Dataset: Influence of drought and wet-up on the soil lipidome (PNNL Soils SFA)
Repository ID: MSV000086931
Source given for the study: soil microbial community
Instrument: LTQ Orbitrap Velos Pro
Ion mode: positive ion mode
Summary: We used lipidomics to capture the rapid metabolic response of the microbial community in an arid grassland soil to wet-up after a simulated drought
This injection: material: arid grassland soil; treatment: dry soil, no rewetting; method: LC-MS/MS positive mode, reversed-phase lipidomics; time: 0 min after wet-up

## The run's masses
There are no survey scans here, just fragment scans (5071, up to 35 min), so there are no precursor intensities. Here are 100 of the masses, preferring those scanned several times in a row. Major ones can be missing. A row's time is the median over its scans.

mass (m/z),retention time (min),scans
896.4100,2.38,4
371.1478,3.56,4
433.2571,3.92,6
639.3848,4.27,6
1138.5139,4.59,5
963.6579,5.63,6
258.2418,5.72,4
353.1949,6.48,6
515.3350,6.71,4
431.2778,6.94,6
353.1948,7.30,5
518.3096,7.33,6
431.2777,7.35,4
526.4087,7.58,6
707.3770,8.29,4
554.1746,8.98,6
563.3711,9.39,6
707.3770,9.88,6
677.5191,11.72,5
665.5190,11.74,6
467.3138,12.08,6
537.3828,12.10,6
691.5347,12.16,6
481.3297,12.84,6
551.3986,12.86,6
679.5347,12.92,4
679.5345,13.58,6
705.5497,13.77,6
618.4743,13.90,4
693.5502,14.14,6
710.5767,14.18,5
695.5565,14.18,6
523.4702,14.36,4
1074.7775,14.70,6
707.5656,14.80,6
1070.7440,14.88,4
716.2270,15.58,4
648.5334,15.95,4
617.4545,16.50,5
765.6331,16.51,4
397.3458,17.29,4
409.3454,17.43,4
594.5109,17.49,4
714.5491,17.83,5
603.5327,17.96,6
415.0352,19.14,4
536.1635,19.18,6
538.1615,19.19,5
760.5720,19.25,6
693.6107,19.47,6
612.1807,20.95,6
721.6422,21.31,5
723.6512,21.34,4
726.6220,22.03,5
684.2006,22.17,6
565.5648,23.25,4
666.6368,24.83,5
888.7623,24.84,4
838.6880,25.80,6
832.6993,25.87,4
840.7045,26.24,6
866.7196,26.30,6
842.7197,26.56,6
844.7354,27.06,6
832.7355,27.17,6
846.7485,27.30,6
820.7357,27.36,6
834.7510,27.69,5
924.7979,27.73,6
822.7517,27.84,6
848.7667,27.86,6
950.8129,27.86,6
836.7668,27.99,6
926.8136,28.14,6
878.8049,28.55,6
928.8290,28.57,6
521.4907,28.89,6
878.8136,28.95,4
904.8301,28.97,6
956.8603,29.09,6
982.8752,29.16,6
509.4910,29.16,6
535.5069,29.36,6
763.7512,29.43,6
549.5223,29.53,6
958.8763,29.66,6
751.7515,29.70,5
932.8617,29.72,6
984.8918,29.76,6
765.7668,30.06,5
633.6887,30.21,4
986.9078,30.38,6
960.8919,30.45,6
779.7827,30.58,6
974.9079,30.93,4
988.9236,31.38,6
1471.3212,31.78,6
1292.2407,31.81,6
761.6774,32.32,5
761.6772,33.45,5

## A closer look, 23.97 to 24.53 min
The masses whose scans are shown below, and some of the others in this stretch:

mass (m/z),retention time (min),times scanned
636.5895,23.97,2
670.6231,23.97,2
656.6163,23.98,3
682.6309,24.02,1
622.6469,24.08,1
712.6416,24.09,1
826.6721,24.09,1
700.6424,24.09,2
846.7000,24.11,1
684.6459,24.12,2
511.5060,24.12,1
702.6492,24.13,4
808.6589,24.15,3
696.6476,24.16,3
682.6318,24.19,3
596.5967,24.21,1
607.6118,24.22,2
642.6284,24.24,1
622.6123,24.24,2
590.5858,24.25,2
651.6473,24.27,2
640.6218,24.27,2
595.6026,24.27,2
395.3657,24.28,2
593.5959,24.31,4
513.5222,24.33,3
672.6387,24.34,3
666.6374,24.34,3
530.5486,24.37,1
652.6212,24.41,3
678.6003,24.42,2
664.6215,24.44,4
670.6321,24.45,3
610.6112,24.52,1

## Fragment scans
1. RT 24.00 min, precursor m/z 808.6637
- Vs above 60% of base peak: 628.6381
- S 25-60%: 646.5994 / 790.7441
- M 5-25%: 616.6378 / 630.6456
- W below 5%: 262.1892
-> Tentatively the lipid HexCer 42:2;O3 (C48H91NO9, [M+H-H2O]+).
Fragment ions:
  616.6378: C42H82NO+ (loss of C6H8O7)
  628.6381: C43H82NO+ (loss of C5H8O7)
  646.5994: C46H78O+•

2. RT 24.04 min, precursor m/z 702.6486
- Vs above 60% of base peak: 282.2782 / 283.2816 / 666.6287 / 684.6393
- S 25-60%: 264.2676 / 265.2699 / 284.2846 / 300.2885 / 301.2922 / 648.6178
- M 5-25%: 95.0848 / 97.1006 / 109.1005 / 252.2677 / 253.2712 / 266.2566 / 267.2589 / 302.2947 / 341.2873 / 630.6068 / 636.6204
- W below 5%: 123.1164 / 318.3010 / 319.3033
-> The ion is C42H86NO6+. What was isolated is the M+2 isotope of that ion.

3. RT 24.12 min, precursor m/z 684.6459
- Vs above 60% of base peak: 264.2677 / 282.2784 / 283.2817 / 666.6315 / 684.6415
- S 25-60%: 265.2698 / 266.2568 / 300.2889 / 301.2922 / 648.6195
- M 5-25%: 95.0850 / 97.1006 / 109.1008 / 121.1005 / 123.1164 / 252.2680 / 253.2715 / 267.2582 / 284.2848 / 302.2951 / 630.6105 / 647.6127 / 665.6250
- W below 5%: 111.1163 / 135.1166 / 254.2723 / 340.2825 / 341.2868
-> Fragments with one fitting formula: 135.1166 C10H15+, 123.1164 C9H15+, 121.1005 C9H13+, 109.1008 C8H13+, 97.1006 C7H13+, 95.0850 C7H11+.

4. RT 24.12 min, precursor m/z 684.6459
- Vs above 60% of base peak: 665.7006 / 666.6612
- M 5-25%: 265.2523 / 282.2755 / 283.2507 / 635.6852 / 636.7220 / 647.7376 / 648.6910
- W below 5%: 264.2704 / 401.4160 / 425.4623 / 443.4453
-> Ion formula probably C42H86NO5+. Some main peaks are unassigned, so the spectrum may be mixed.

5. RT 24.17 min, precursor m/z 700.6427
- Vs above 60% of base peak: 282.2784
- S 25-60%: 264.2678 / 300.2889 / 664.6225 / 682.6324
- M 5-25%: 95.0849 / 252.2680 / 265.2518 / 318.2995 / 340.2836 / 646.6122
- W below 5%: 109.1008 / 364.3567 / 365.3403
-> C42H86NO6+; most likely C42H85NO6 as [M+H]+. No structure assigned.
Fragment ions:
  95.0849: C7H11+
  109.1008: C8H13+
  252.2680: C17H34N+
  264.2678: C18H34N+
  265.2518: C18H33O+
  282.2784: C18H36NO+
  300.2889: C18H38NO2+
  318.2995: C18H40NO3+
  340.2836: C20H38NO3+
  364.3567: C24H46NO+
  365.3403: C24H45O2+
  646.6122: C42H80NO3+ (loss of 3 H2O)
  664.6225: C42H82NO4+ (loss of 2 H2O)
  682.6324: C42H84NO5+ (loss of H2O)

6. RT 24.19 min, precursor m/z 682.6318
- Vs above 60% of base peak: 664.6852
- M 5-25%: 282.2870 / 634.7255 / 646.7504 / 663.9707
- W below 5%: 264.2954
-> The ion is C42H84NO5+. This scan alone may not settle the call. Some main peaks are unassigned, so the spectrum may be mixed.

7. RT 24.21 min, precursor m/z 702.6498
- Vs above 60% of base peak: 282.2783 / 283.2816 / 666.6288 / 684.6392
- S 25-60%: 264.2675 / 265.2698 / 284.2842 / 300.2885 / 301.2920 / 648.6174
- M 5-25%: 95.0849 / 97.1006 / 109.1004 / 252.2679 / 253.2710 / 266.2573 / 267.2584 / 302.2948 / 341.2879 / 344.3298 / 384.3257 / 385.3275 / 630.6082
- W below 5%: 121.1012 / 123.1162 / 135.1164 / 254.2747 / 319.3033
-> Ion formula probably C42H86NO6+. What was isolated is the M+2 isotope of that ion.

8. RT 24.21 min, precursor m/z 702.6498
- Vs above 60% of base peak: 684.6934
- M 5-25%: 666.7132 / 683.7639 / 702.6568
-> Ion formula probably C42H86NO6+. What was isolated is the M+2 isotope of that ion.

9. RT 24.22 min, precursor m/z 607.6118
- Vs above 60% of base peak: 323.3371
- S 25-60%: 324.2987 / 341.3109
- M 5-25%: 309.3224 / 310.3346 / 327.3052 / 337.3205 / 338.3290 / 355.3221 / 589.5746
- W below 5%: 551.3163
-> The ion is C39H79N2O2+. This scan alone may not settle the call. Some main peaks are unassigned, so the spectrum may be mixed.

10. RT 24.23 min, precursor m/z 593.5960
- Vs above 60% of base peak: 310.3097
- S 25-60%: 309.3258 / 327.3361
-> Likely CCCCCCCCCCCCCCCCCC(=O)NCCNC(=O)CCCCCCCCCCCCCCCCC or a close isomer (C38H76N2O2, [M+H]+). Likely class: Fatty Acyls.
Fragment ions:
  309.3258: C20H41N2+
  310.3097: C20H40NO+
  327.3361: C20H43N2O+

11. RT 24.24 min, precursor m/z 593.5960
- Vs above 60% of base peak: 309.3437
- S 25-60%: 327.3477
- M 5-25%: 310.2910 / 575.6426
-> The ion is C38H77N2O2+. This scan alone may not settle the call. Some main peaks are unassigned, so the spectrum may be mixed.

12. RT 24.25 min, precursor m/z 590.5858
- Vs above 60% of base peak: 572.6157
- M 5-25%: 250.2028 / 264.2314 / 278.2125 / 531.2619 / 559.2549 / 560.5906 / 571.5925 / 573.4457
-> The ion is C39H76NO2+. This scan alone may not settle the call. Some main peaks are unassigned, so the spectrum may be mixed.

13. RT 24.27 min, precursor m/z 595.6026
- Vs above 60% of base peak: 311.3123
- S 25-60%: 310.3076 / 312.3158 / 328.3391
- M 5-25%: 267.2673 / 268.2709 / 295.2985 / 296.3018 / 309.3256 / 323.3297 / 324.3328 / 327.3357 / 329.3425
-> Ion formula probably C38H77N2O2+. What was isolated is the M+2 isotope of that ion.

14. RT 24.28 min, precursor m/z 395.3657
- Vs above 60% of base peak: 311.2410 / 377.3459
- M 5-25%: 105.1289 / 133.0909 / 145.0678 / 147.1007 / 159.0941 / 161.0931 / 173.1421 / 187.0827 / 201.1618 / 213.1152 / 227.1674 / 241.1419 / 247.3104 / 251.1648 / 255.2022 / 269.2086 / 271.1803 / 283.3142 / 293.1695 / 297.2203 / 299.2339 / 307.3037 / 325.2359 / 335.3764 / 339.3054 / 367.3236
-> Ion formula probably C29H47+. This scan alone may not settle the call. Some main peaks are unassigned, so the spectrum may be mixed.

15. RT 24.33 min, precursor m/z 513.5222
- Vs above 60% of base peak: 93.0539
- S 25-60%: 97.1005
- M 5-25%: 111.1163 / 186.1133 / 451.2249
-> Tentatively the lipid MG O-30:0 (C33H68O3, [M+H]+).
Fragment ions:
  93.0539: C3H9O3+
  97.1005: C7H13+
  111.1163: C8H15+

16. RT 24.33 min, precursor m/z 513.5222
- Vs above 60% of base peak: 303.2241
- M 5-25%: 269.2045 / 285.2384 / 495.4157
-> The ion is C33H69O3+. This scan alone may not settle the call. Some main peaks are unassigned, so the spectrum may be mixed.

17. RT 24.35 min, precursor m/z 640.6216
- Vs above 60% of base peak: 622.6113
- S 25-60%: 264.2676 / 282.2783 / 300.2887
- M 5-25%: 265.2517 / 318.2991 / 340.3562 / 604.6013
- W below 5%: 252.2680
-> Probably Cer 40:0;O3, C40H81NO4, as [M+H]+.
Fragment ions:
  252.2680: C17H34N+
  264.2676: C18H34N+
  265.2517: C18H33O+
  282.2783: C18H36NO+
  300.2887: C18H38NO2+
  318.2991: C18H40NO3+
  340.3562: C22H46NO+
  604.6013: C40H78NO2+ (loss of 2 H2O)
  622.6113: C40H80NO3+ (loss of H2O)

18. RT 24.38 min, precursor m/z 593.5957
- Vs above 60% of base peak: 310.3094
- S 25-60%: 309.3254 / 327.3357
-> Likely CCCCCCCCCCCCCCCCCC(=O)NCCNC(=O)CCCCCCCCCCCCCCCCC or a close isomer (C38H76N2O2, [M+H]+).
Fragment ions:
  309.3254: C20H41N2+
  310.3094: C20H40NO+
  327.3357: C20H43N2O+

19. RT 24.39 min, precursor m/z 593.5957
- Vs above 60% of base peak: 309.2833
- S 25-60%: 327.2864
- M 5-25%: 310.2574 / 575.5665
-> The ion is C38H77N2O2+. This scan alone may not settle the call. Some main peaks are unassigned, so the spectrum may be mixed.

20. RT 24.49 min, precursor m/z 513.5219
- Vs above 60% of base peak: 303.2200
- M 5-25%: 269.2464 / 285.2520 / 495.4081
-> The ion is C33H69O3+. This scan alone may not settle the call. Some main peaks are unassigned, so the spectrum may be mixed.

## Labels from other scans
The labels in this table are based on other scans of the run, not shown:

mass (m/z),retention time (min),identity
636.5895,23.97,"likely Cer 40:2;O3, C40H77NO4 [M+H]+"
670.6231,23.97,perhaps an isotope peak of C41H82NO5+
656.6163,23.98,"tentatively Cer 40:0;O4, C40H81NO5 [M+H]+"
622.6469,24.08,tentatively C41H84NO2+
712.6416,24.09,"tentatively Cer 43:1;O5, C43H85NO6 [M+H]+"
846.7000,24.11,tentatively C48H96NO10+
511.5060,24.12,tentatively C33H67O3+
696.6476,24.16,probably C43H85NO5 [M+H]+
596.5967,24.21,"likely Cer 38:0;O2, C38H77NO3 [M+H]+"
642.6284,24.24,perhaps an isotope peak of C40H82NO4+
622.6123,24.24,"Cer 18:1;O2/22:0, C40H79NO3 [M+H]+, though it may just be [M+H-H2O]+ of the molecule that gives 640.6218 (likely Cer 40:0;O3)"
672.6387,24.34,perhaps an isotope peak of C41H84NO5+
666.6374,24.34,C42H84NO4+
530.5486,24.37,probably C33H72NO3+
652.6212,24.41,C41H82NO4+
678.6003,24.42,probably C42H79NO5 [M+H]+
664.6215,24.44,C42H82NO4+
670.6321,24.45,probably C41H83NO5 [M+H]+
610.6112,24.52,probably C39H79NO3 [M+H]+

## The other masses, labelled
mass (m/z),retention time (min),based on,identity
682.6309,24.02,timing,probably [M+H-H2O]+ of the molecule that gives 700.6424 (C42H85NO6)
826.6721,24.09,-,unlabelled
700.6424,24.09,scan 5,probably C42H85NO6 [M+H]+
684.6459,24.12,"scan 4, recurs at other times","tentatively C42H86NO5+ (the spectrum may be mixed) (perhaps background, or a peak's tail)"
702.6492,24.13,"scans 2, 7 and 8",perhaps an isotope peak of C42H86NO6+
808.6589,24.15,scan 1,"tentatively HexCer 42:2;O3, C48H91NO9 [M+H-H2O]+"
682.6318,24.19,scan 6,probably C42H84NO5+ (the spectrum may be mixed)
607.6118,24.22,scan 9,probably C39H79N2O2+ (the spectrum may be mixed)
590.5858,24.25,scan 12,probably C39H76NO2+ (the spectrum may be mixed)
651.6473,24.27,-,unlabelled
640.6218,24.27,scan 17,"likely Cer 40:0;O3, C40H81NO4 [M+H]+"
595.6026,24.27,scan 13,perhaps an isotope peak of C38H77N2O2+
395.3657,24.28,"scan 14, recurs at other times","tentatively C29H47+ (the spectrum may be mixed) (perhaps background, or a peak's tail)"
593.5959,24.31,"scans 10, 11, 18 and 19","likely CCCCCCCCCCCCCCCCCC(=O)NCCNC(=O)CCCCCCCCCCCCCCCCC or an isomer, C38H76N2O2 [M+H]+, usually a lab contaminant"
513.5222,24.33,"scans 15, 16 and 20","tentatively MG O-30:0, C33H68O3 [M+H]+"

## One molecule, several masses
- At 24.09 min, 2 masses probably come from one molecule, C42H85NO6: 700.6424 [M+H]+ and 682.6309 [M+H-H2O]+.